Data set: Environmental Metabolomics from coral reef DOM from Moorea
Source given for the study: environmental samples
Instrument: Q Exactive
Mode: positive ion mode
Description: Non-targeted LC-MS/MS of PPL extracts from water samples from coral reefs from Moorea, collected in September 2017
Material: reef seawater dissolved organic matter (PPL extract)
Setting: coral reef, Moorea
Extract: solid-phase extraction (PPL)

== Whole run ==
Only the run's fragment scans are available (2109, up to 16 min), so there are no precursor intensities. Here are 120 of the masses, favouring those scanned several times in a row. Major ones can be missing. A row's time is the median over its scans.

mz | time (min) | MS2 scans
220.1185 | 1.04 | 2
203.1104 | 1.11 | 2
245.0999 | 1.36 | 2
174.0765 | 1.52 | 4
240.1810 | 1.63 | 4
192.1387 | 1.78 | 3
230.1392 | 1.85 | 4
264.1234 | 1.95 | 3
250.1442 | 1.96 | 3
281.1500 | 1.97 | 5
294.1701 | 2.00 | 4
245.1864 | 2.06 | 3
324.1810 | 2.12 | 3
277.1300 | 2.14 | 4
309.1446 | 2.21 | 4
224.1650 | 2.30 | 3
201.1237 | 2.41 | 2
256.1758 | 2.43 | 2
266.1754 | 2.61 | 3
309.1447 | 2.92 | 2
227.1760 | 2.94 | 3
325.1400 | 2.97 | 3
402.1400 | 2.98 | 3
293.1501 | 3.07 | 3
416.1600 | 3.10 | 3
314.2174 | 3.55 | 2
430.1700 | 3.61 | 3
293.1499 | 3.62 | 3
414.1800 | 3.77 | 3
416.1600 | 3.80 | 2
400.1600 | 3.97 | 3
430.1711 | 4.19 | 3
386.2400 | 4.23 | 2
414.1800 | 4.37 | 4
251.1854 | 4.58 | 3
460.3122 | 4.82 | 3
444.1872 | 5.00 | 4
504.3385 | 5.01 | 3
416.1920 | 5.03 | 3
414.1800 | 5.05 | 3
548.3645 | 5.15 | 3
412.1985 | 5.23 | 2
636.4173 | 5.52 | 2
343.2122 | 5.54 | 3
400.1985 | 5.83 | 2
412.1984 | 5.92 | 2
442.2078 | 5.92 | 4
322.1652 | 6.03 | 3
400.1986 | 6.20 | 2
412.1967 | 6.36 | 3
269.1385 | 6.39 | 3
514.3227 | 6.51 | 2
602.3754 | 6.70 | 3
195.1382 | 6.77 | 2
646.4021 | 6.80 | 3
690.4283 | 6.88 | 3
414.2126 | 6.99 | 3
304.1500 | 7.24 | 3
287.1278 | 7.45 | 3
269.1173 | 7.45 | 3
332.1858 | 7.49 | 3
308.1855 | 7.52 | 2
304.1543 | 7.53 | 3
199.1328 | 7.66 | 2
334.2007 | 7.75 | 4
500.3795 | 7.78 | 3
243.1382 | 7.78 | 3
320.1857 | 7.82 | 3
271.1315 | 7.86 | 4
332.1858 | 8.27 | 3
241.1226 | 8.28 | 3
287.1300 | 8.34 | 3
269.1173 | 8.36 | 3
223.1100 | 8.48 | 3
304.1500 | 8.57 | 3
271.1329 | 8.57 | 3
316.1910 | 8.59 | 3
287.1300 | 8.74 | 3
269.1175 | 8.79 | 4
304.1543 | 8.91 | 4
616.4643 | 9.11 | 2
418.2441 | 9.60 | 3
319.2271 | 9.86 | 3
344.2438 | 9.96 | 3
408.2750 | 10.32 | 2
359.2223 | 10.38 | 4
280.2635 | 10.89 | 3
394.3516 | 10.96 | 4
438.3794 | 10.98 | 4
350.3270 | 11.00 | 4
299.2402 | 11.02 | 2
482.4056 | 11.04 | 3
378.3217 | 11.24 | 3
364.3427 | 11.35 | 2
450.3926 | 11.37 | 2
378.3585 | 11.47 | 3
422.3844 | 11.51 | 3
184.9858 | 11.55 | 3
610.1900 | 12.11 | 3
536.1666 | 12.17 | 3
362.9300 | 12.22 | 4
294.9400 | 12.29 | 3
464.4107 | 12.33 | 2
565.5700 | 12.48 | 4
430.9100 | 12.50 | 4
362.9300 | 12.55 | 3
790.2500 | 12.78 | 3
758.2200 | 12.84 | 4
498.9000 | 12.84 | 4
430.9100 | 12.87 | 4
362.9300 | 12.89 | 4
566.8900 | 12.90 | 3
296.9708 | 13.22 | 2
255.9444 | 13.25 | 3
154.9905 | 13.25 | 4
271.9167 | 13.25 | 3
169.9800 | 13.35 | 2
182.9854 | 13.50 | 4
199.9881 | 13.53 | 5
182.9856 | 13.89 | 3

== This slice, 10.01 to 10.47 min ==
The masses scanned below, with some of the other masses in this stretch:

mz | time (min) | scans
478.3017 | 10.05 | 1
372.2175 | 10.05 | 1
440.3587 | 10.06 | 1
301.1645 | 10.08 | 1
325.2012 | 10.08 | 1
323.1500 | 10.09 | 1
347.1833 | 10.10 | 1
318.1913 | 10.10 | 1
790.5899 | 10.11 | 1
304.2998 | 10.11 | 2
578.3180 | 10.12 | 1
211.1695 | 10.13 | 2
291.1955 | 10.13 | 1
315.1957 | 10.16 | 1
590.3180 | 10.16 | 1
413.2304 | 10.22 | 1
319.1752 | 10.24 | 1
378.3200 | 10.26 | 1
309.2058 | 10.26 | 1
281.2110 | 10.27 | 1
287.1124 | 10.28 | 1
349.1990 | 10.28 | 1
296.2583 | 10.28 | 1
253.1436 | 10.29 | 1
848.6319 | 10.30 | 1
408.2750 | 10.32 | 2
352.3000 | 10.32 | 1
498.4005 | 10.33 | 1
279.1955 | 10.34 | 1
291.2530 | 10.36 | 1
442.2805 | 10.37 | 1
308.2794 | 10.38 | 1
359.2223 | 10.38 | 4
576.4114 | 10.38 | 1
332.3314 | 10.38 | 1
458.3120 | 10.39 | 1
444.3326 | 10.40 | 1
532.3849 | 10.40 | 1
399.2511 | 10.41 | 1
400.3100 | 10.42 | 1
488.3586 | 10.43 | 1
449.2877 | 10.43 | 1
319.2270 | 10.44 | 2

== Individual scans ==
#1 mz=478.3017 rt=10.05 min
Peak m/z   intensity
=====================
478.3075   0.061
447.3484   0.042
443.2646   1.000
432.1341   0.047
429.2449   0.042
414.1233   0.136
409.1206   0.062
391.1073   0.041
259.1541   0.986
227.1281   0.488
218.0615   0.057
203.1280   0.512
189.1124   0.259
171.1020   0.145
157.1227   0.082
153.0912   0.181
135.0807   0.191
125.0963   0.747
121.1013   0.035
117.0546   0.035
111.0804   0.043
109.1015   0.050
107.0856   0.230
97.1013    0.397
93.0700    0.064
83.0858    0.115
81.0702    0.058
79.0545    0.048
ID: Tentative composition C23H44NO9+.
Peak assignments:
79.0545 C6H7+
81.0702 C6H9+
83.0858 C6H11+
93.0700 C7H9+
97.1013 C7H13+
107.0856 C8H11+
109.1015 C8H13+
111.0804 C7H11O+
125.0963 C8H13O+
135.0807 C9H11O+
153.0912 C9H13O2+
157.1227 C9H17O2+
171.1020 C9H15O3+
189.1124 C9H17O4+
203.1280 C10H19O4+
227.1281 C12H19O4+
259.1541 C13H23O5+
443.2646 C23H39O8+ (loss of H2O + NH3)

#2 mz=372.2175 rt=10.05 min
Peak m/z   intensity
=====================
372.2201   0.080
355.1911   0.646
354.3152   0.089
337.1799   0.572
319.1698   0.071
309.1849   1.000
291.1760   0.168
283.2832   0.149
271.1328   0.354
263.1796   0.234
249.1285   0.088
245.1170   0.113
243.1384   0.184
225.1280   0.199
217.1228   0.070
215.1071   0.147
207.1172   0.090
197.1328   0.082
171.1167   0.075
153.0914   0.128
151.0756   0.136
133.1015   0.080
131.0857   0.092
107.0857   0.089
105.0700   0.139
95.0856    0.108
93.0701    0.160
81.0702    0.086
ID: Ion formula C22H30NO4+; adduct and structure open. (p = 1.00).
Peak assignments:
81.0702 C6H9+
93.0701 C7H9+
95.0856 C7H11+
105.0700 C8H9+
107.0857 C8H11+
131.0857 C10H11+
133.1015 C10H13+
151.0756 C9H11O2+
153.0914 C9H13O2+
171.1167 C13H15+
197.1328 C15H17+ (loss of C7H13NO4)
207.1172 C16H15+ (loss of C6H15NO4)
215.1071 C14H15O2+ (loss of C8H15NO2)
217.1228 C14H17O2+ (loss of C8H13NO2)
225.1280 C16H17O+ (loss of C6H13NO3)
243.1384 C16H19O2+ (loss of C6H11NO2)
245.1170 C15H17O3+ (loss of C7H13NO)
263.1796 C20H23+ (loss of C2H7NO4)
271.1328 C17H19O3+ (loss of C5H11NO)
309.1849 C21H25O2+ (loss of CH5NO2)
319.1698 C22H23O2+ (loss of 2 H2O + NH3)
337.1799 C22H25O3+ (loss of H2O + NH3)
355.1911 C22H27O4+ (loss of NH3)
372.2201 C22H30NO4+ precursor

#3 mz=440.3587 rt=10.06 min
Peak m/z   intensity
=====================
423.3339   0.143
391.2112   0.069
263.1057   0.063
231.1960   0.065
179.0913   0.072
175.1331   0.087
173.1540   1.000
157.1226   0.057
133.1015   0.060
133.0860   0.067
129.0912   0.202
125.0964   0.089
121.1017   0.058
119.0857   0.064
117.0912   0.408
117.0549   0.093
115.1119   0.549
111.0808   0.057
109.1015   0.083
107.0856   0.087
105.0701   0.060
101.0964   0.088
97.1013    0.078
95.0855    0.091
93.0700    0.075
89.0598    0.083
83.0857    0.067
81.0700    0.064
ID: Ion C22H50NO7+, likely [M+NH4]+ of C22H46O7; structure open. (p = 0.96). Class: Organooxygen compounds.
Peak assignments:
81.0700 C6H9+
83.0857 C6H11+
89.0598 C4H9O2+
93.0700 C7H9+
95.0855 C7H11+
97.1013 C7H13+
101.0964 C6H13O+
105.0701 C8H9+
107.0856 C8H11+
109.1015 C8H13+
111.0808 C7H11O+
115.1119 C7H15O+
117.0549 C5H9O3+
117.0912 C6H13O2+
119.0857 C9H11+
121.1017 C9H13+
125.0964 C8H13O+
129.0912 C7H13O2+
133.0860 C6H13O3+
133.1015 C10H13+
157.1226 C9H17O2+
173.1540 C10H21O2+
175.1331 C9H19O3+
179.0913 C7H15O5+
231.1960 C13H27O3+
Candidates for C22H46O7 [M+NH4]+, with the chance of each:
CCCCOCC(C)OCC(C)OCC(C)OCC(C)OCC(C)OCC(C)O (24%)
CCCCOC(C)COC(C)COC(C)COC(C)COC(C)COC(C)CO (7%)
something else (69%)

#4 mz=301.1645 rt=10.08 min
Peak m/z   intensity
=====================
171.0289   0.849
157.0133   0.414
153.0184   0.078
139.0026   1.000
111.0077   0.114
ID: Ion C15H25O6+, likely [M+H]+ of C15H24O6; structure open. (p = 0.85).
Peak assignments:
111.0077 C5H3O3+ (loss of C10H22O3)
153.0184 C7H5O4+
157.0133 C6H5O5+ (loss of C9H20O)
171.0289 C7H7O5+ (loss of C8H18O)
Candidates for C15H24O6 [M+H]+, with the chance of each:
CCCCOC(=O)C=C(CC(=O)OCCCC)C(=O)OC (in silico) (10%)
CCCCOC(=O)CC(=CC(=O)OC)C(=O)OCCCC (in silico) (6%)
something else (84%)

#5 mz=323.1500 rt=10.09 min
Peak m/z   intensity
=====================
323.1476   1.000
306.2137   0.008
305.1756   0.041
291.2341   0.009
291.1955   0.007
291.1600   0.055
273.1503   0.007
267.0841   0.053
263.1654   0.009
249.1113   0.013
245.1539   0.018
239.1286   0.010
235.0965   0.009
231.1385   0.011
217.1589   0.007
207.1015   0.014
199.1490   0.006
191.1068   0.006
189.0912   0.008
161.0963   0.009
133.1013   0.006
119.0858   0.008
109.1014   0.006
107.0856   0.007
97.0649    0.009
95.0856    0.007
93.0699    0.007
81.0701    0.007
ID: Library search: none. No formula scored well. Mass differences fit C6H10O5 to 161.0963. Small ions: 133.1013 C10H13+, 119.0858 C9H11+, 109.1014 C8H13+, 107.0856 C8H11+, 97.0649 C6H9O+, 95.0856 C7H11+, 93.0699 C7H9+, 81.0701 C6H9+.

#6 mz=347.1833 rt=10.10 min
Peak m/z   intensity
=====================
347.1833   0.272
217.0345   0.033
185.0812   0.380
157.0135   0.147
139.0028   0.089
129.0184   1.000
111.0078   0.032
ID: Tentative composition C18H28NaO5+. Another ion of the same compound would help confirm this. (p = 0.81).
Peak assignments:
129.0184 C5H5O4+
157.0135 C6H5O5+ (loss of C12H23Na)
185.0812 C9H13O4+ (loss of C9H15NaO)
347.1833 C18H28NaO5+ precursor

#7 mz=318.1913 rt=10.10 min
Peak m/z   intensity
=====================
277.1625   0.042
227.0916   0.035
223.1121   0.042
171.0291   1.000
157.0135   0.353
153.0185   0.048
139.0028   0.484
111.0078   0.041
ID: Appears at about the same time as scan 4, and together they fit one molecule, C15H24O6, as [M+H]+ there and [M+NH4]+ here. That would make the ion C15H28NO6+.
Peak assignments:
111.0078 C5H3O3+
153.0185 C7H5O4+
157.0135 C6H5O5+
171.0291 C7H7O5+

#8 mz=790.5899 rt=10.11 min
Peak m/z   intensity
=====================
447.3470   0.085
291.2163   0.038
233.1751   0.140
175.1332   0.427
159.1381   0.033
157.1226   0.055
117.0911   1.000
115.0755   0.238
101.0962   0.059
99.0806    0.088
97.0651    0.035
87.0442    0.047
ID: [M+NH4]+ of C39H80O14, probably CC(O)COC(C)COC(C)COC(C)COC(C)COC(C)COC(C)COC(C)COC(C)COC(C)COC(C)COC(C)COC(C)CO. (p = 0.76). Class: Organooxygen compounds.
Peak assignments:
87.0442 C4H7O2+
99.0806 C6H11O+
101.0962 C6H13O+
115.0755 C6H11O2+
117.0911 C6H13O2+
157.1226 C9H17O2+
175.1332 C9H19O3+
233.1751 C12H25O4+
Candidates for C39H80O14 [M+NH4]+, with the chance of each:
CC(O)COC(C)COC(C)COC(C)COC(C)COC(C)COC(C)COC(C)COC(C)COC(C)COC(C)COC(C)COC(C)CO (76%)
something else (24%)

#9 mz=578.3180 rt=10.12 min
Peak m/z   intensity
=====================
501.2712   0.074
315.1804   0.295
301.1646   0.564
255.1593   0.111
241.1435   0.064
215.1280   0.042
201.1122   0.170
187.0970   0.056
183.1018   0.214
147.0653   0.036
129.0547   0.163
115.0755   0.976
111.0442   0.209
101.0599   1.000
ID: Ion C27H48NO12+, likely [M+NH4]+ of C27H44O12; structure open. (p = 0.95). Class: Carboxylic acids and derivatives.
Peak assignments:
101.0599 C5H9O2+
111.0442 C6H7O2+
115.0755 C6H11O2+
129.0547 C6H9O3+
183.1018 C10H15O3+
187.0970 C9H15O4+
201.1122 C10H17O4+
215.1280 C11H19O4+
241.1435 C13H21O4+
255.1593 C14H23O4+
301.1646 C15H25O6+
315.1804 C16H27O6+
501.2712 C25H41O10+ (loss of C2H7NO2)

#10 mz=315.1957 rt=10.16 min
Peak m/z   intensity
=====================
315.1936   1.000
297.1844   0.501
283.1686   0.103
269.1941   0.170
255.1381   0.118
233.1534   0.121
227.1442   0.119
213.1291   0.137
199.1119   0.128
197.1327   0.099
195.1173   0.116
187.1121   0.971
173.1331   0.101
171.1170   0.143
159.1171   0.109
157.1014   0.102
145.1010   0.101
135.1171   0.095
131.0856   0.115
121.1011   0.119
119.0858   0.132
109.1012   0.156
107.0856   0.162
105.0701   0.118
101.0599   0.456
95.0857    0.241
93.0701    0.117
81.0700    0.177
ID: Ion formula C20H27O3+; adduct and structure open. (p = 0.99).
Peak assignments:
81.0700 C6H9+
93.0701 C7H9+
95.0857 C7H11+
101.0599 C5H9O2+
105.0701 C8H9+
107.0856 C8H11+
109.1012 C8H13+
119.0858 C9H11+ (loss of C11H16O3)
121.1011 C9H13+ (loss of C11H14O3)
131.0856 C10H11+ (loss of C10H16O3)
135.1171 C10H15+ (loss of C10H12O3)
145.1010 C11H13+ (loss of C9H14O3)
157.1014 C12H13+ (loss of C8H14O3)
159.1171 C12H15+ (loss of C8H12O3)
171.1170 C13H15+ (loss of C7H12O3)
173.1331 C13H17+ (loss of C7H10O3)
187.1121 C13H15O+ (loss of C7H12O2)
195.1173 C15H15+ (loss of C5H12O3)
197.1327 C15H17+ (loss of C5H10O3)
199.1119 C14H15O+ (loss of C6H12O2)
227.1442 C16H19O+ (loss of C4H8O2)
233.1534 C15H21O2+ (loss of C5H6O)
255.1381 C17H19O2+ (loss of C3H8O)
283.1686 C19H23O2+ (loss of CH4O)
297.1844 C20H25O2+ (loss of H2O)
315.1936 C20H27O3+ precursor

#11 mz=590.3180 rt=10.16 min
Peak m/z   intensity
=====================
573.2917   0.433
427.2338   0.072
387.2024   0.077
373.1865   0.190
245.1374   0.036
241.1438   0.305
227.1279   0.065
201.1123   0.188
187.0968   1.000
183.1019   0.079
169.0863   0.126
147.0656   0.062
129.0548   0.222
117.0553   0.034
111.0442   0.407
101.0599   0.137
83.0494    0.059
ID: Ion C28H48NO12+, likely [M+NH4]+ of C28H44O12; structure open. (p = 0.97).
Peak assignments:
83.0494 C5H7O+
101.0599 C5H9O2+
111.0442 C6H7O2+
129.0548 C6H9O3+
147.0656 C6H11O4+
169.0863 C9H13O3+
183.1019 C10H15O3+
187.0968 C9H15O4+
201.1123 C10H17O4+
227.1279 C12H19O4+
241.1438 C13H21O4+
373.1865 C18H29O8+
387.2024 C19H31O8+
427.2338 C22H35O8+ (loss of C6H13NO4)
573.2917 C28H45O12+ (loss of NH3)

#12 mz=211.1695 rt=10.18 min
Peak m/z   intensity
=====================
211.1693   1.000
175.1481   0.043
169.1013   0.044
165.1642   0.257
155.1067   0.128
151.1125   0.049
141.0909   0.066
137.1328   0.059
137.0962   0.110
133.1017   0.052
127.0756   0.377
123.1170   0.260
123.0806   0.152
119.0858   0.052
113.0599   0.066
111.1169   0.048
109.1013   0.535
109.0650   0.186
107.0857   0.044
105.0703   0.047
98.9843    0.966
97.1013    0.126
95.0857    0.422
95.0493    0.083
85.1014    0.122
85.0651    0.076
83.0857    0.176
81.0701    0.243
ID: Ion C13H23O2+, likely [M+H]+ of C13H22O2; structure open. (p = 0.96).
Peak assignments:
81.0701 C6H9+ (loss of C7H14O2)
83.0857 C6H11+ (loss of C7H12O2)
85.0651 C5H9O+ (loss of C8H14O)
85.1014 C6H13+ (loss of C7H10O2)
95.0493 C6H7O+ (loss of C7H16O)
95.0857 C7H11+ (loss of C6H12O2)
97.1013 C7H13+ (loss of C6H10O2)
105.0703 C8H9+
107.0857 C8H11+ (loss of C5H12O2)
109.0650 C7H9O+ (loss of C6H14O)
109.1013 C8H13+ (loss of C5H10O2)
111.1169 C8H15+ (loss of C5H8O2)
113.0599 C6H9O2+ (loss of C7H14)
123.0806 C8H11O+ (loss of C5H12O)
123.1170 C9H15+ (loss of C4H8O2)
127.0756 C7H11O2+ (loss of C6H12)
133.1017 C10H13+
137.0962 C9H13O+ (loss of C4H10O)
137.1328 C10H17+ (loss of C3H6O2)
141.0909 C8H13O2+ (loss of C5H10)
151.1125 C10H15O+ (loss of C3H8O)
155.1067 C9H15O2+ (loss of C4H8)
165.1642 C12H21+ (loss of CH2O2)
175.1481 C13H19+ (loss of 2 H2O)
211.1693 C13H23O2+ precursor

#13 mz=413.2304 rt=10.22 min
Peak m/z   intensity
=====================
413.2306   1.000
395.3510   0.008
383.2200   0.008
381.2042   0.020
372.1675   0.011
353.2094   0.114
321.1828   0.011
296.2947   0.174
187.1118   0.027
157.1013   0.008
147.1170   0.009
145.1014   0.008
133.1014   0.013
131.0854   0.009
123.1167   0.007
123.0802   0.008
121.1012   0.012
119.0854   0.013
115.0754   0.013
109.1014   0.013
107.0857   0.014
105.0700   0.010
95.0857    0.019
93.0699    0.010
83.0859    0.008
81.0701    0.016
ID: Ion C23H34NaO5+, likely [M+Na]+ of C23H34O5; structure open. (p = 0.99).
Peak assignments:
81.0701 C6H9+
83.0859 C6H11+
93.0699 C7H9+
95.0857 C7H11+
105.0700 C8H9+
107.0857 C8H11+
109.1014 C8H13+
115.0754 C6H11O2+
119.0854 C9H11+
121.1012 C9H13+
123.0802 C8H11O+
123.1167 C9H15+
131.0854 C10H11+
133.1014 C10H13+
145.1014 C11H13+
147.1170 C11H15+
157.1013 C12H13+
187.1118 C13H15O+
321.1828 C20H26NaO2+ (loss of C3H8O3)
353.2094 C21H30NaO3+ (loss of C2H4O2)
381.2042 C22H30NaO4+ (loss of CH4O)
383.2200 C22H32NaO4+ (loss of CH2O)
413.2306 C23H34NaO5+ precursor

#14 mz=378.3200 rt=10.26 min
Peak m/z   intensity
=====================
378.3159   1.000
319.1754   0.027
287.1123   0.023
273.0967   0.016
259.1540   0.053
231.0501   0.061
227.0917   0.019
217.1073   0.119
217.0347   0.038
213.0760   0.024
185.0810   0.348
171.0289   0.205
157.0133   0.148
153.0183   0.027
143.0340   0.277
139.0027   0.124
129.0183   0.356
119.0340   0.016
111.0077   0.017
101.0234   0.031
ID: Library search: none. No formula scored well. Small ions: 171.0289 C7H7O5+, 157.0133 C6H5O5+, 143.0340 C6H7O4+, 129.0183 C5H5O4+, 101.0234 C4H5O3+.

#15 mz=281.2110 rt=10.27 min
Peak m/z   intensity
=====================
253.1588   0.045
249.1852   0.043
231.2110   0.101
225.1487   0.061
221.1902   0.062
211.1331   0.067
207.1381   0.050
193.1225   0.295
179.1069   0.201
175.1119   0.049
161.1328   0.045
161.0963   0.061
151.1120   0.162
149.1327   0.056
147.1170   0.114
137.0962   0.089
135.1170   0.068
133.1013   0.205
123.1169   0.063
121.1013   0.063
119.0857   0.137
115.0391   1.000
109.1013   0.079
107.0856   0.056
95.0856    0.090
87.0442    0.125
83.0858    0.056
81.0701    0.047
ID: Ion formula C17H29O3+; adduct and structure open. (p = 0.96).
Peak assignments:
81.0701 C6H9+
83.0858 C6H11+ (loss of C11H18O3)
87.0442 C4H7O2+ (loss of C13H22O)
95.0856 C7H11+ (loss of C10H18O3)
107.0856 C8H11+ (loss of C9H18O3)
109.1013 C8H13+ (loss of C9H16O3)
115.0391 C5H7O3+ (loss of C12H22)
119.0857 C9H11+ (loss of C8H18O3)
121.1013 C9H13+ (loss of C8H16O3)
123.1169 C9H15+ (loss of C8H14O3)
133.1013 C10H13+ (loss of C7H16O3)
135.1170 C10H15+ (loss of C7H14O3)
137.0962 C9H13O+ (loss of C8H16O2)
147.1170 C11H15+ (loss of C6H14O3)
149.1327 C11H17+ (loss of C6H12O3)
151.1120 C10H15O+ (loss of C7H14O2)
161.1328 C12H17+ (loss of C5H12O3)
179.1069 C11H15O2+ (loss of C6H14O)
193.1225 C12H17O2+ (loss of C5H12O)
207.1381 C13H19O2+ (loss of C4H10O)
211.1331 C12H19O3+ (loss of C5H10)
221.1902 C15H25O+ (loss of C2H4O2)
225.1487 C13H21O3+ (loss of C4H8)
249.1852 C16H25O2+ (loss of CH4O)

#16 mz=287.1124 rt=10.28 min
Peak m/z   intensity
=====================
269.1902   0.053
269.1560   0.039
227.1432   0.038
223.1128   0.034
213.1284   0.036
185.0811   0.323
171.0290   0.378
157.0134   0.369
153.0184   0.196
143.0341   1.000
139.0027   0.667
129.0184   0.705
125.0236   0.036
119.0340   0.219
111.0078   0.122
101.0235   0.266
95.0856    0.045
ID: Ion formula C13H19O7+; adduct and structure open. (p = 0.97). Class: Carboxylic acids and derivatives.
Peak assignments:
95.0856 C7H11+ (loss of C6H8O7)
101.0235 C4H5O3+ (loss of C9H14O4)
111.0078 C5H3O3+ (loss of C8H16O4)
119.0340 C4H7O4+ (loss of C9H12O3)
129.0184 C5H5O4+ (loss of C8H14O3)
143.0341 C6H7O4+ (loss of C7H12O3)
153.0184 C7H5O4+ (loss of C6H14O3)
157.0134 C6H5O5+ (loss of C7H14O2)
171.0290 C7H7O5+ (loss of C6H12O2)
185.0811 C9H13O4+ (loss of C4H6O3)

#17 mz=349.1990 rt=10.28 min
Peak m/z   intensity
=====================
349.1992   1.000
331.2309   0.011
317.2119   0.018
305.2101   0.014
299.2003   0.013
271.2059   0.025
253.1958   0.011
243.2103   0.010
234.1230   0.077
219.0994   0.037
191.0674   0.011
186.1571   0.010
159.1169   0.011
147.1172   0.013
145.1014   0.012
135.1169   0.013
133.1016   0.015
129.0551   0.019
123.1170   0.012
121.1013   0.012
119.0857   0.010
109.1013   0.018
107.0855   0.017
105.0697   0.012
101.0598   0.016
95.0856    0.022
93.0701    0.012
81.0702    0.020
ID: Tentative composition C18H30NaO5+. (p = 0.59).
Peak assignments:
81.0702 C6H9+
93.0701 C7H9+
95.0856 C7H11+
101.0598 C5H9O2+
105.0697 C8H9+
107.0855 C8H11+
109.1013 C8H13+
119.0857 C9H11+
121.1013 C9H13+
123.1170 C9H15+
129.0551 C6H9O3+
133.1016 C10H13+
135.1169 C10H15+
145.1014 C11H13+
147.1172 C11H15+
159.1169 C12H15+
191.0674 C9H12NaO3+ (loss of C9H18O2)
219.0994 C11H16NaO3+ (loss of C7H14O2)
305.2101 C17H30NaO3+ (loss of CO2)
349.1992 C18H30NaO5+ precursor

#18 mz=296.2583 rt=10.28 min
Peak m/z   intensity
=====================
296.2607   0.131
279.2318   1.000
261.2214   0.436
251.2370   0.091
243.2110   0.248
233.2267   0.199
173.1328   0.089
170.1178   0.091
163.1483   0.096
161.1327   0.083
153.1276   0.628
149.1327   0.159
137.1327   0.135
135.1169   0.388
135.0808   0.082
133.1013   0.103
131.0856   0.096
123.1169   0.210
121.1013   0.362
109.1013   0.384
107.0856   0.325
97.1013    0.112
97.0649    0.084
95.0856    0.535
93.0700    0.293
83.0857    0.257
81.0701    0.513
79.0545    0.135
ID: Ion formula C18H34NO2+; adduct and structure open. (p = 1.00).
Peak assignments:
79.0545 C6H7+
81.0701 C6H9+
83.0857 C6H11+
93.0700 C7H9+
95.0856 C7H11+
97.0649 C6H9O+ (loss of C12H25NO)
97.1013 C7H13+ (loss of C11H21NO2)
107.0856 C8H11+ (loss of C10H23NO2)
109.1013 C8H13+ (loss of C10H21NO2)
121.1013 C9H13+ (loss of C9H21NO2)
123.1169 C9H15+ (loss of C9H19NO2)
131.0856 C10H11+
133.1013 C10H13+
135.0808 C9H11O+
135.1169 C10H15+ (loss of C8H19NO2)
137.1327 C10H17+ (loss of C8H17NO2)
149.1327 C11H17+ (loss of C7H17NO2)
153.1276 C10H17O+ (loss of C8H17NO)
161.1327 C12H17+
163.1483 C12H19+ (loss of C6H15NO2)
170.1178 C9H16NO2+ (loss of C9H18)
233.2267 C17H29+ (loss of CH5NO2)
243.2110 C18H27+ (loss of 2 H2O + NH3)
251.2370 C17H31O+ (loss of CH3NO)
261.2214 C18H29O+ (loss of H2O + NH3)
279.2318 C18H31O2+ (loss of NH3)
296.2607 C18H34NO2+ precursor

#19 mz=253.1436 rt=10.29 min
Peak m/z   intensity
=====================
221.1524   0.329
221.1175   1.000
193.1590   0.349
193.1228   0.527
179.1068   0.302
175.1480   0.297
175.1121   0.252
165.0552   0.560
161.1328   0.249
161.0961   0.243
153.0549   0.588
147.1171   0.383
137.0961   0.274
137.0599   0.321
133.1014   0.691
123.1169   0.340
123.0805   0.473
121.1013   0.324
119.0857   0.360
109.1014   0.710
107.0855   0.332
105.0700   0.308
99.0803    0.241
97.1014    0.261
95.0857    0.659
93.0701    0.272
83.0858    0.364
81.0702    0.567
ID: Ion C14H21O4+, likely [M+H]+ of C14H20O4; structure open. (p = 0.85).
Peak assignments:
81.0702 C6H9+ (loss of C8H12O4)
83.0858 C6H11+ (loss of C8H10O4)
93.0701 C7H9+ (loss of C7H12O4)
95.0857 C7H11+ (loss of C7H10O4)
97.1014 C7H13+ (loss of C7H8O4)
99.0803 C6H11O+ (loss of C8H10O3)
105.0700 C8H9+ (loss of C6H12O4)
107.0855 C8H11+ (loss of C6H10O4)
109.1014 C8H13+ (loss of C6H8O4)
119.0857 C9H11+ (loss of C5H10O4)
121.1013 C9H13+ (loss of C5H8O4)
123.0805 C8H11O+ (loss of C6H10O3)
123.1169 C9H15+ (loss of C5H6O4)
133.1014 C10H13+ (loss of C4H8O4)
137.0599 C8H9O2+ (loss of C6H12O2)
137.0961 C9H13O+ (loss of C5H8O3)
147.1171 C11H15+ (loss of C3H6O4)
153.0549 C8H9O3+ (loss of C6H12O)
161.0961 C11H13O+ (loss of C3H8O3)
161.1328 C12H17+ (loss of C2H4O4)
165.0552 C9H9O3+ (loss of C5H12O)
175.1121 C12H15O+ (loss of C2H6O3)
175.1480 C13H19+ (loss of CH2O4)
179.1068 C11H15O2+ (loss of C3H6O2)
193.1228 C12H17O2+ (loss of C2H4O2)
221.1175 C13H17O3+ (loss of CH4O)

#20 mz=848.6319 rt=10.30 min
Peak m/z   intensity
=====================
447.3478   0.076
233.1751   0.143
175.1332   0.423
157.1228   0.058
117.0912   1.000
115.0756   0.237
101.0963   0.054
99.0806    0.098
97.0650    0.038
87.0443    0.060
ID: [M+NH4]+ of C42H86O15, probably CC(O)COC(C)COC(C)COC(C)COC(C)COC(C)COC(C)COC(C)COC(C)COC(C)COC(C)COC(C)COC(C)COC(C)CO. (p = 0.78). Class: Organooxygen compounds.
Peak assignments:
87.0443 C4H7O2+
99.0806 C6H11O+
101.0963 C6H13O+
115.0756 C6H11O2+
117.0912 C6H13O2+
157.1228 C9H17O2+
175.1332 C9H19O3+
233.1751 C12H25O4+
447.3478 C28H47O4+
Candidates for C42H86O15 [M+NH4]+, with the chance of each:
CC(O)COC(C)COC(C)COC(C)COC(C)COC(C)COC(C)COC(C)COC(C)COC(C)COC(C)COC(C)COC(C)COC(C)CO (78%)
something else (22%)

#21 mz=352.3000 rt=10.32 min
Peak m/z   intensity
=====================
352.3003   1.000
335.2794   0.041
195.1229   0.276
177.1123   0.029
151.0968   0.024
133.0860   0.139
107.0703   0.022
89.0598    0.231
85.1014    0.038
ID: Tentative composition C25H38N+. Possibly formed in the source.

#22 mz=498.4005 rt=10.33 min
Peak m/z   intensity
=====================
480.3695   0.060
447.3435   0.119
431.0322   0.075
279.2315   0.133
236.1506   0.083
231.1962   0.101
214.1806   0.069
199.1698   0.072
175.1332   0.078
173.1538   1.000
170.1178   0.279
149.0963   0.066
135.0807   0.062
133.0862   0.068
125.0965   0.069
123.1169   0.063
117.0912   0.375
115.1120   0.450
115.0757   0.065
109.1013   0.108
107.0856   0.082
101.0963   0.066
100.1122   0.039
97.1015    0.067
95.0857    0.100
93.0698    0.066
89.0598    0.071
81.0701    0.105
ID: Ion formula C25H56NO8+; adduct and structure open. (p = 0.96). Class: Organooxygen compounds.
Peak assignments:
81.0701 C6H9+
89.0598 C4H9O2+
93.0698 C7H9+
95.0857 C7H11+
97.1015 C7H13+
101.0963 C6H13O+
107.0856 C8H11+
109.1013 C8H13+
115.0757 C6H11O2+
115.1120 C7H15O+
117.0912 C6H13O2+
123.1169 C9H15+
125.0965 C8H13O+
133.0862 C6H13O3+
135.0807 C9H11O+
149.0963 C10H13O+
170.1178 C9H16NO2+
173.1538 C10H21O2+
175.1332 C9H19O3+
199.1698 C12H23O2+
214.1806 C12H24NO2+
231.1962 C13H27O3+

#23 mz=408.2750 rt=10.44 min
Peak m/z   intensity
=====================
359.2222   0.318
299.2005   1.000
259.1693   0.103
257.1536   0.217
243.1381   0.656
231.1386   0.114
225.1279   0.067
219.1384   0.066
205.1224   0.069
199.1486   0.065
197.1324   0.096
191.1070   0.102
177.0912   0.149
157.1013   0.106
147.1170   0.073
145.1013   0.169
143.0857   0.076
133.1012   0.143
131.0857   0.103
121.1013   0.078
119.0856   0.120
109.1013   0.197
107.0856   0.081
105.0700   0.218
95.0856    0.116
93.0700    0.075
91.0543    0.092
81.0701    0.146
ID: Ion C23H38NO5+, likely [M+NH4]+ of C23H34O5; structure open. (p = 1.00).
Peak assignments:
81.0701 C6H9+
91.0543 C7H7+
93.0700 C7H9+
95.0856 C7H11+
105.0700 C8H9+
107.0856 C8H11+
109.1013 C8H13+
119.0856 C9H11+
121.1013 C9H13+
131.0857 C10H11+
133.1012 C10H13+
143.0857 C11H11+
145.1013 C11H13+
147.1170 C11H15+
157.1013 C12H13+
177.0912 C11H13O2+
191.1070 C12H15O2+
197.1324 C15H17+
199.1486 C15H19+
205.1224 C13H17O2+
219.1384 C14H19O2+ (loss of C9H19NO3)
231.1386 C15H19O2+ (loss of C8H19NO3)
259.1693 C17H23O2+ (loss of C6H15NO3)
299.2005 C20H27O2+
359.2222 C22H31O4+

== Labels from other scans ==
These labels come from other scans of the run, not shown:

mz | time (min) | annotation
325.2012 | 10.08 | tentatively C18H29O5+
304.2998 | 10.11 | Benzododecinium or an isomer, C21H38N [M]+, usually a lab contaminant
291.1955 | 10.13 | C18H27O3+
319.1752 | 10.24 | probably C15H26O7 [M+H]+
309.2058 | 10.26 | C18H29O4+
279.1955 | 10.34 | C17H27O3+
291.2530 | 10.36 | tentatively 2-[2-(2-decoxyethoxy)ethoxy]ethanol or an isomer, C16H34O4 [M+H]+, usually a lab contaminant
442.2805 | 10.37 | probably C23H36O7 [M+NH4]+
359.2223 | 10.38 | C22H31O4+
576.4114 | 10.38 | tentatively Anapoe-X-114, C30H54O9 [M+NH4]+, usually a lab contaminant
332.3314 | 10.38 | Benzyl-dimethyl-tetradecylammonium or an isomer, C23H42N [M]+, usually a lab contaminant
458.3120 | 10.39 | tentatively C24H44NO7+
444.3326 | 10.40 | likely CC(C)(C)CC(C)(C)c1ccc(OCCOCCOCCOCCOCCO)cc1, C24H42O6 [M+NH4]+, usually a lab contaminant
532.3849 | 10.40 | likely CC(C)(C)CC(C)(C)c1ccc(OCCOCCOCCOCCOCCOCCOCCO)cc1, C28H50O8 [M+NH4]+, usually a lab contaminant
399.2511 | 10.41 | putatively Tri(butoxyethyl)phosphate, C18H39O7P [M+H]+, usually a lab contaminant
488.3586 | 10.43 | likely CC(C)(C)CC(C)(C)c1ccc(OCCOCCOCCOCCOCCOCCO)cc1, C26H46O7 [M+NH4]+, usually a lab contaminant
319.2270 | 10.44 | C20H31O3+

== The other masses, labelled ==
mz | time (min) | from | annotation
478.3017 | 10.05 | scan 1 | tentatively C23H44NO9+
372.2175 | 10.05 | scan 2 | C22H30NO4+
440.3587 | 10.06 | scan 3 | probably C22H46O7 [M+NH4]+
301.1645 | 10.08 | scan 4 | probably C15H24O6 [M+H]+
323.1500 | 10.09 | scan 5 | unknown
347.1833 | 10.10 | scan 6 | tentatively C18H28NaO5+
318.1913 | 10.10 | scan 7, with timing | probably [M+NH4]+ of the molecule that gives 301.1645 (C15H24O6)
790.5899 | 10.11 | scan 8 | likely CC(O)COC(C)COC(C)COC(C)COC(C)COC(C)COC(C)COC(C)COC(C)COC(C)COC(C)COC(C)COC(C)CO, C39H80O14 [M+NH4]+, usually a lab contaminant
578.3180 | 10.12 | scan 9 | probably C27H44O12 [M+NH4]+
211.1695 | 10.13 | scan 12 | probably C13H22O2 [M+H]+
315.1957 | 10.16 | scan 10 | C20H27O3+
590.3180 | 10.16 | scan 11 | probably C28H44O12 [M+NH4]+
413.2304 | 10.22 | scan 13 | probably C23H34O5 [M+Na]+
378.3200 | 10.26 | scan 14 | unknown
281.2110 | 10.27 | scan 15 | C17H29O3+
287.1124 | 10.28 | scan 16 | C13H19O7+
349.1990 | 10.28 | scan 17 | tentatively C18H30NaO5+
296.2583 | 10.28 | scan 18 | C18H34NO2+
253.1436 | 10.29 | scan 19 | probably C14H20O4 [M+H]+
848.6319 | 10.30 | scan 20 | likely CC(O)COC(C)COC(C)COC(C)COC(C)COC(C)COC(C)COC(C)COC(C)COC(C)COC(C)COC(C)COC(C)COC(C)CO, C42H86O15 [M+NH4]+, usually a lab contaminant
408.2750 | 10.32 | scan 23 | probably C23H34O5 [M+NH4]+
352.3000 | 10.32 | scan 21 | tentatively C25H38N+
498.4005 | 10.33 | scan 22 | C25H56NO8+
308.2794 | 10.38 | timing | probably [M+NH4]+ of the molecule that gives 291.2530 (tentatively 2-[2-(2-decoxyethoxy)ethoxy]ethanol or an isomer), usually a lab contaminant
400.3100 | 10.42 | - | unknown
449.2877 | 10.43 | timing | probably [M+Na]+ of the molecule that gives 444.3326 (likely CC(C)(C)CC(C)(C)c1ccc(OCCOCCOCCOCCOCCO)cc1), usually a lab contaminant

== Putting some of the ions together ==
- At 10.08 min, 2 masses probably come from one molecule, C15H24O6: 301.1645 [M+H]+ and 318.1913 [M+NH4]+.
- At 10.36 min, 2 masses probably come from one molecule, tentatively 2-[2-(2-decoxyethoxy)ethoxy]ethanol or an isomer (C16H34O4), usually a lab contaminant: 291.2530 [M+H]+ and 308.2794 [M+NH4]+.
- At 10.40 min, 2 masses probably come from one molecule, likely CC(C)(C)CC(C)(C)c1ccc(OCCOCCOCCOCCOCCO)cc1 (C24H42O6), usually a lab contaminant: 444.3326 [M+NH4]+ and 449.2877 [M+Na]+.